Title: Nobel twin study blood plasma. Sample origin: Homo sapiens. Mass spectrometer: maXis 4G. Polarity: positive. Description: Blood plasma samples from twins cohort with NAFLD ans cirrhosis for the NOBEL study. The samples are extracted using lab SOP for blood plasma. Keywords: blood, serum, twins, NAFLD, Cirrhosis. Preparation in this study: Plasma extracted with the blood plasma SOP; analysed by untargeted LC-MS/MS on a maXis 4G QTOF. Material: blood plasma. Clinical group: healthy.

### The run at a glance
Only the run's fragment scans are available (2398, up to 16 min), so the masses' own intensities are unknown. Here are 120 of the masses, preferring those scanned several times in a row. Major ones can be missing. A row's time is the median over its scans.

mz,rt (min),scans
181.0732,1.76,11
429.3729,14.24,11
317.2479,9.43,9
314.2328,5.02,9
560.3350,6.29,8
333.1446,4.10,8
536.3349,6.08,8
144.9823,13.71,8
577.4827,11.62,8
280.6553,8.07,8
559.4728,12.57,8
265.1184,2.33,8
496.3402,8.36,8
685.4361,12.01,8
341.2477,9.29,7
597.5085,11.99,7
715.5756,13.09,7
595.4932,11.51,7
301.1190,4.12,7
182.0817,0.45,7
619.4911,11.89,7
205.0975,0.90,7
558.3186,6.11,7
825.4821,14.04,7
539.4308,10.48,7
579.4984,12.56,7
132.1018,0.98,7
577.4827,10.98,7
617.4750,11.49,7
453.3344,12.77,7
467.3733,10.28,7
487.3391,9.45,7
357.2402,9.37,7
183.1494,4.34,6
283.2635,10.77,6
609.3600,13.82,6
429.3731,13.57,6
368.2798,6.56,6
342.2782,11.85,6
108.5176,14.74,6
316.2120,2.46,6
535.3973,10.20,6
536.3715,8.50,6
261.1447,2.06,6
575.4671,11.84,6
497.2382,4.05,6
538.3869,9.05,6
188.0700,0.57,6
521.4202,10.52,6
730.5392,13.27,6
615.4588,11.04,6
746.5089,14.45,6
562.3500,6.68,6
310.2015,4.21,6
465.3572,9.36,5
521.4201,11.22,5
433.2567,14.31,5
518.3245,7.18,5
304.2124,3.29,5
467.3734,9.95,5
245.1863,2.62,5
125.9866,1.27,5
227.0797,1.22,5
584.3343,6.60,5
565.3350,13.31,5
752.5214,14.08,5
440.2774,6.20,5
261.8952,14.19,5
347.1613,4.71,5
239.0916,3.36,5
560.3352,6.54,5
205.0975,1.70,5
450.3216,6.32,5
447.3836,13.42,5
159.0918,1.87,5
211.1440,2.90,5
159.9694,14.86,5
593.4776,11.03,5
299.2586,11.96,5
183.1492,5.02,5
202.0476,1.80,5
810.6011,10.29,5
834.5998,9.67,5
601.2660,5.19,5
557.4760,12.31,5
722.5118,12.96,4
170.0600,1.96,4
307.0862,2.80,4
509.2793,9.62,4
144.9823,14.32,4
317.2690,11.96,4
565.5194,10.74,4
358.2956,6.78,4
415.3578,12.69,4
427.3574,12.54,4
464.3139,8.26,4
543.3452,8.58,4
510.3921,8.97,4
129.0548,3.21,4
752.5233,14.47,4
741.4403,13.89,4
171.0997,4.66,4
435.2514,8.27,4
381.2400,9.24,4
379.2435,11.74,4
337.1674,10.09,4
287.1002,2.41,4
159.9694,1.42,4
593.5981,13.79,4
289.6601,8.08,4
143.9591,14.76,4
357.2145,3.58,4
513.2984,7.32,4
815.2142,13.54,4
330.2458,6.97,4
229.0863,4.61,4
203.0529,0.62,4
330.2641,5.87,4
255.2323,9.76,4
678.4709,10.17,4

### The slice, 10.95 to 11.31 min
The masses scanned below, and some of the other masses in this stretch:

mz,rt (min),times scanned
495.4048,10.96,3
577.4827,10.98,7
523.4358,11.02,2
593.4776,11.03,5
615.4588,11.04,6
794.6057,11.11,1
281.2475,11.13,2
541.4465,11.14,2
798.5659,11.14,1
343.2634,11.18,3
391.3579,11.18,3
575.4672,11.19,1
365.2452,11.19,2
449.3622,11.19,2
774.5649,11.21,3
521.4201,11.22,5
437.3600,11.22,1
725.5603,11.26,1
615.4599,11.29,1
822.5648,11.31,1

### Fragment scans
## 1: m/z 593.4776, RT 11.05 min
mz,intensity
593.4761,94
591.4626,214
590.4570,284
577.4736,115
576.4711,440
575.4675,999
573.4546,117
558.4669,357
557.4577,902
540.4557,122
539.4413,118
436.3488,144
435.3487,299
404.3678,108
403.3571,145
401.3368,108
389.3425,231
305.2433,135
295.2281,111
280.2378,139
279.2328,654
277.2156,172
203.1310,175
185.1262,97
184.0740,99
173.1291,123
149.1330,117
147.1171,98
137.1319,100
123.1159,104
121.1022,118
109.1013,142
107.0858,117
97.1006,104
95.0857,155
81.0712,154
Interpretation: Ion formula C36H65O6+; adduct and structure open.
Fragment ions:
- m/z 593.4761 precursor
- m/z 575.4675 C36H63O5+ loss of H2O
- m/z 557.4577 C36H61O4+ loss of 2 H2O
- m/z 540.4557 C36H60O3+•
- m/z 435.3487 C27H47O4+
- m/z 403.3571 C27H47O2+
- m/z 389.3425 C26H45O2+
- m/z 279.2328 C18H31O2+
- m/z 277.2156 C18H29O2+
- m/z 149.1330 C11H17+
- m/z 147.1171 C11H15+
- m/z 137.1319 C10H17+
- m/z 123.1159 C9H15+
- m/z 121.1022 C9H13+
- m/z 109.1013 C8H13+
- m/z 107.0858 C8H11+
- m/z 97.1006 C7H13+
- m/z 95.0857 C7H11+

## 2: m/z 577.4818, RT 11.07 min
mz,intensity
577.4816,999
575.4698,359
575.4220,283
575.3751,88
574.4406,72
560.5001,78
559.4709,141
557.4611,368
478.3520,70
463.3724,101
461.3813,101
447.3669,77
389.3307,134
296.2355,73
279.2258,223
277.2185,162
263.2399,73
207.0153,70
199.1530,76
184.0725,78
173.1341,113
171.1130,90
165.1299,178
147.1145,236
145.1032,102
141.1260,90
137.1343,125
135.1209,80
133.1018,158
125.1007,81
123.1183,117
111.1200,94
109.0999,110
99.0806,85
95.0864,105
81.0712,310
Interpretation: Ion formula C36H65O5+; adduct and structure open. This scan alone may not settle the call.

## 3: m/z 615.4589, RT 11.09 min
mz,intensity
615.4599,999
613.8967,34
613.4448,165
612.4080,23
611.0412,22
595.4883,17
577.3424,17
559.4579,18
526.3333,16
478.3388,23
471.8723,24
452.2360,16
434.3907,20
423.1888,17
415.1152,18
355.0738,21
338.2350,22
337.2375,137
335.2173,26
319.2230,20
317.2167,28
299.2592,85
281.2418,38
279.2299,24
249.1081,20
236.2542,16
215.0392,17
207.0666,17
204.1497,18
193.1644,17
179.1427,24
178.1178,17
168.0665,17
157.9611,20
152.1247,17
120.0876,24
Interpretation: Ion formula probably C36H64NaO6+.

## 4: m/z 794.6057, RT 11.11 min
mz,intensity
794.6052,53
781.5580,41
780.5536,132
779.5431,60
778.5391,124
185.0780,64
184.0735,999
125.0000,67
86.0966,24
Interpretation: Lipid: PC O-38:5 (C46H84NO7P, [M+H]+).
Fragment ions:
- m/z 794.6052 precursor
- m/z 184.0735 C5H15NO4P+
- m/z 125.0000 C2H6O4P+

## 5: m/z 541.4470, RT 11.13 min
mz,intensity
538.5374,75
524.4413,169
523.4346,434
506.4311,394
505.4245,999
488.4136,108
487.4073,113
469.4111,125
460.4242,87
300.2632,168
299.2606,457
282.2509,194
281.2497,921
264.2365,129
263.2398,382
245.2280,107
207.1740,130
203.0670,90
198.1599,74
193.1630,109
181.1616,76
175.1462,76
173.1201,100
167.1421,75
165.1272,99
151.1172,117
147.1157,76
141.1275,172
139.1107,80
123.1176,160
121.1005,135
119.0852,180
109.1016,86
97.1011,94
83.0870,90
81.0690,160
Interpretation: Ion formula probably C32H61O6+. This scan alone may not settle the call.

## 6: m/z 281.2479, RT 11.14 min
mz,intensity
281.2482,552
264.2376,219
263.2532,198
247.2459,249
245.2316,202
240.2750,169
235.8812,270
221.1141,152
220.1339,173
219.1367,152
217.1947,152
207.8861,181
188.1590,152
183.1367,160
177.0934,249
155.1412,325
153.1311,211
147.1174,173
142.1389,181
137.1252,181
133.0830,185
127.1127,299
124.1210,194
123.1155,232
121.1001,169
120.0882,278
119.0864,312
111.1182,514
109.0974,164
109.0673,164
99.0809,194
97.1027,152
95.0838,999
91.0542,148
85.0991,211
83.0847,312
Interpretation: Ion formula probably C18H33O2+. Much of the strong signal is not assigned to this ion.

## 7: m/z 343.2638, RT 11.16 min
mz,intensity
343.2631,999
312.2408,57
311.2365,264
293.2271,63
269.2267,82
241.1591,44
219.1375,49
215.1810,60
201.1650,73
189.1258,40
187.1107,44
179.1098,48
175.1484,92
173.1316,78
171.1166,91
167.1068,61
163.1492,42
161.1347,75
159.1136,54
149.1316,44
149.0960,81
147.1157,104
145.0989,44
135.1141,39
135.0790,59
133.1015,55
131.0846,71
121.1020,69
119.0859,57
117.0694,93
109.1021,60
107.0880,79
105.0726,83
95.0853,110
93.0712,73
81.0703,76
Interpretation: Ion formula probably C23H35O2+.
Fragment ions:
- m/z 343.2631 precursor
- m/z 311.2365 C22H31O+ loss of CH4O
- m/z 293.2271 C22H29+
- m/z 269.2267 C20H29+ loss of C3H6O2
- m/z 241.1591 C17H21O+
- m/z 219.1375 C14H19O2+
- m/z 175.1484 C13H19+
- m/z 173.1316 C13H17+
- m/z 171.1166 C13H15+
- m/z 167.1068 C10H15O2+
- m/z 149.1316 C11H17+
- m/z 149.0960 C10H13O+
- m/z 133.1015 C10H13+
- m/z 131.0846 C10H11+
- m/z 121.1020 C9H13+
- m/z 119.0859 C9H11+
- m/z 117.0694 C9H9+
- m/z 109.1021 C8H13+
- m/z 95.0853 C7H11+
- m/z 81.0703 C6H9+

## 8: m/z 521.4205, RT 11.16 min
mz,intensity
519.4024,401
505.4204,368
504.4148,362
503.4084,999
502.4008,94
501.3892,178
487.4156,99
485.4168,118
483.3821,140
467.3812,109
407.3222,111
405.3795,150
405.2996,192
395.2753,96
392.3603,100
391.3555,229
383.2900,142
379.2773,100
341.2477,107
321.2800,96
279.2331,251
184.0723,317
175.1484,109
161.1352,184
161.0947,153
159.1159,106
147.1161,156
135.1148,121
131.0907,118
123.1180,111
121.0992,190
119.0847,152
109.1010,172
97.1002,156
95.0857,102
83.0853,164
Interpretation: Low-mass fragments fit 109.1010 C8H13+, 95.0857 C7H11+, 83.0853 C6H11+.

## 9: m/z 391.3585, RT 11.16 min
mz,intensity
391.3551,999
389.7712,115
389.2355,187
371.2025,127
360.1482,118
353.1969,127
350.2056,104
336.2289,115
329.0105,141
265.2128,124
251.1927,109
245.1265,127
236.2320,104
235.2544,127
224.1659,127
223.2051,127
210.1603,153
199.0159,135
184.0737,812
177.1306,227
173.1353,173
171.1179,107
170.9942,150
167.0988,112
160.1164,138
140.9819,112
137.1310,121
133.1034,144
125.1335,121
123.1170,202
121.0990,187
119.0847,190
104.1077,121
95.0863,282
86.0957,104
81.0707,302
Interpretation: Low-mass fragments fit 123.1170 C9H15+.

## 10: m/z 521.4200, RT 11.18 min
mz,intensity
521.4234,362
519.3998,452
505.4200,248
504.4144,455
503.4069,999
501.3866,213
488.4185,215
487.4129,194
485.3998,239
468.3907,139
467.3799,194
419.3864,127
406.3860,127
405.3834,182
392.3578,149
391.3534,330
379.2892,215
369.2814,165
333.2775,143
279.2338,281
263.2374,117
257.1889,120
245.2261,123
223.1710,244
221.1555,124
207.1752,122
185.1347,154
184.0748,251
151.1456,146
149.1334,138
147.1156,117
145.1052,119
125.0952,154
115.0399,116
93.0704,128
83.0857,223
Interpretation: Ion formula probably C32H57O5+. This scan alone may not settle the call.

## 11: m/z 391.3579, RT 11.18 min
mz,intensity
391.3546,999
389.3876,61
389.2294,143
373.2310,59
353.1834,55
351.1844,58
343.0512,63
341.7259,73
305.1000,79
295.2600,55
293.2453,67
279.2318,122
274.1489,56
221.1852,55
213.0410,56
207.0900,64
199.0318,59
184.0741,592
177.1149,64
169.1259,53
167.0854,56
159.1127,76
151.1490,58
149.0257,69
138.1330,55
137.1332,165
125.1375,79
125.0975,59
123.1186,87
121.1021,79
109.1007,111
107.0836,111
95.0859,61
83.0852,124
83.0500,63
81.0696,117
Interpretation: Low-mass fragments fit 159.1127 C7H15N2O2+, 137.1332 C10H17+, 109.1007 C8H13+, 95.0859 C7H11+, 83.0852 C6H11+, 81.0696 C6H9+.

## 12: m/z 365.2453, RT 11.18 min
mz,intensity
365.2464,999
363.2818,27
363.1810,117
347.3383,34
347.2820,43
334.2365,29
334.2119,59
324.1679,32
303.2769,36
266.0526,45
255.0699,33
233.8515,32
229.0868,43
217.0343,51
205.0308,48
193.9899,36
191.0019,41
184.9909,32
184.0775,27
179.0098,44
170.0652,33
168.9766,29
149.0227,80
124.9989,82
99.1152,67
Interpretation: Ion formula C23H34NaO2+; adduct and structure open. Another ion of the same compound would help confirm this.

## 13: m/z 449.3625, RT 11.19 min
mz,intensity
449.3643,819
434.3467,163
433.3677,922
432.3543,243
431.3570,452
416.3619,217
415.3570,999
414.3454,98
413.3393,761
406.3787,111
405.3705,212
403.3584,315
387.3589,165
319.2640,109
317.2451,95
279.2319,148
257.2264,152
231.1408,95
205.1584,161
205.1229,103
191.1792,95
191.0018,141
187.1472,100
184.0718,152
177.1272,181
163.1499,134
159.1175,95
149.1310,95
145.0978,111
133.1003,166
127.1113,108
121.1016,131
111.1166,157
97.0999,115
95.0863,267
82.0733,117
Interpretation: Ion formula C28H49O4+; adduct and structure open.

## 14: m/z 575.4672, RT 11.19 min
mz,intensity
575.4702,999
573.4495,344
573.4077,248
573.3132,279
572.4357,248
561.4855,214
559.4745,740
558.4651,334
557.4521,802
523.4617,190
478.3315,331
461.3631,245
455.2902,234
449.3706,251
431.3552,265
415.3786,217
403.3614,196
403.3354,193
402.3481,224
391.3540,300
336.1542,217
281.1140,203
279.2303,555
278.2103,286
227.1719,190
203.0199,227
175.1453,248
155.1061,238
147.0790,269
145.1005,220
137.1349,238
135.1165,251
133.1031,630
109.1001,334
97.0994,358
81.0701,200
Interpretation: Ion formula probably C36H63O5+.

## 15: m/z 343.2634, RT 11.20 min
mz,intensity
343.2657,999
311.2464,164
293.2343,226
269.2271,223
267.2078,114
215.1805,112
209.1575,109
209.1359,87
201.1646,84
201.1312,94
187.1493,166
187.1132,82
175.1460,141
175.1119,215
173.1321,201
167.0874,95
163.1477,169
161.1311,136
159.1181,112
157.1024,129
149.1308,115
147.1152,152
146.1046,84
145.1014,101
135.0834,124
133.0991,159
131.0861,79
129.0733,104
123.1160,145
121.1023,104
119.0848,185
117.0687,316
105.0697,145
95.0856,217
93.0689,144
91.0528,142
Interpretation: Low-mass fragments fit 173.1321 C13H17+, 163.1477 C12H19+, 145.1014 C11H13+, 131.0861 C10H11+, 105.0697 C8H9+, 95.0856 C7H11+.

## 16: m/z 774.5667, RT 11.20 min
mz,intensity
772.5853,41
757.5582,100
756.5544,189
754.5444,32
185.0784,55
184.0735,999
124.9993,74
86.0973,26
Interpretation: C42H81NO9P+; most likely C42H80NO9P as [M+H]+. No structure assigned. Likely class: Glycerophospholipids.
Fragment ions:
- m/z 756.5544 C42H79NO8P+ loss of H2O
- m/z 184.0735 C5H15NO4P+
- m/z 124.9993 C2H6O4P+

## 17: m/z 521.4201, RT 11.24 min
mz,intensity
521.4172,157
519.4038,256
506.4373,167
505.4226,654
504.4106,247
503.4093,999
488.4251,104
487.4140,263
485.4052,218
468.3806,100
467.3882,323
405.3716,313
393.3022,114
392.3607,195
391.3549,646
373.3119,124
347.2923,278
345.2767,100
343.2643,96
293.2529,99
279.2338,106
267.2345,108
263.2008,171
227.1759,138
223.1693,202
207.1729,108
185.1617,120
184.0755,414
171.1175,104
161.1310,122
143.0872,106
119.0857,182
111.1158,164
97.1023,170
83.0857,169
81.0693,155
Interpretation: Neutral losses: H2O to 503.4093, 3 H2O to 467.3882. Low-mass fragments fit 171.1175 C13H15+, 119.0857 C9H11+, 83.0857 C6H11+, 81.0693 C6H9+.

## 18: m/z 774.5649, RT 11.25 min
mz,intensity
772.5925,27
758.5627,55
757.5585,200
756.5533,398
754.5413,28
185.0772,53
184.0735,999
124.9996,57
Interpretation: C42H81NO9P+; most likely C42H80NO9P as [M+H]+. No structure assigned. Likely class: Glycerophospholipids.
Fragment ions:
- m/z 756.5533 C42H79NO8P+ loss of H2O
- m/z 184.0735 C5H15NO4P+
- m/z 124.9996 C2H6O4P+

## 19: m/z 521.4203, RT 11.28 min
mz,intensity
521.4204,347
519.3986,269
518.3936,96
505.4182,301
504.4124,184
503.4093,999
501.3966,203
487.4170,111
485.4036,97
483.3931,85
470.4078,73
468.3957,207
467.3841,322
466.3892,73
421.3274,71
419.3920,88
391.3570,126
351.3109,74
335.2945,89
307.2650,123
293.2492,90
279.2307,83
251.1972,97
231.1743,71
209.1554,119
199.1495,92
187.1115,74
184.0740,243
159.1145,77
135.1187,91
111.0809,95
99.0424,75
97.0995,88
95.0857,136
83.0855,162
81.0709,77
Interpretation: Ion formula probably C32H57O5+.
Fragment ions:
- m/z 521.4204 precursor
- m/z 503.4093 C32H55O4+ loss of H2O
- m/z 468.3957 C32H52O2+•
- m/z 391.3570 C26H47O2+
- m/z 335.2945 C22H39O2+
- m/z 231.1743 C16H23O+
- m/z 187.1115 C13H15O+
- m/z 111.0809 C7H11O+
- m/z 95.0857 C7H11+
- m/z 83.0855 C6H11+
- m/z 81.0709 C6H9+

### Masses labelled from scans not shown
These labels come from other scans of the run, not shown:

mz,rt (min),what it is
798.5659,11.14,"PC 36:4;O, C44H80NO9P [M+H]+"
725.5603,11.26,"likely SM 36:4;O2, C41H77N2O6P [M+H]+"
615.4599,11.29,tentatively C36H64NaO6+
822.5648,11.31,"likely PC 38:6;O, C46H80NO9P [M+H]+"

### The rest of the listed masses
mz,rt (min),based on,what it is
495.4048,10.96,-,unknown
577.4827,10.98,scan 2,probably C36H65O5+
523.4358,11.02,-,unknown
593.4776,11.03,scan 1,C36H65O6+
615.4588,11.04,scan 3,tentatively C36H64NaO6+
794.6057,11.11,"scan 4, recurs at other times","PC O-38:5, C46H84NO7P [M+H]+ (perhaps background, or a peak's tail)"
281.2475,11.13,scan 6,tentatively C18H33O2+ (the spectrum may be mixed)
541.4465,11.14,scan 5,tentatively C32H61O6+
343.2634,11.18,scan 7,tentatively C23H35O2+
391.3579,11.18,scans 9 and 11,unknown
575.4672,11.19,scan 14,tentatively C36H63O5+
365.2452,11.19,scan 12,probably C23H34NaO2+
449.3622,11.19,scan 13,probably C28H49O4+
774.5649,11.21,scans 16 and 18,probably C42H80NO9P [M+H]+
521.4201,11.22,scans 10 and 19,tentatively C32H57O5+
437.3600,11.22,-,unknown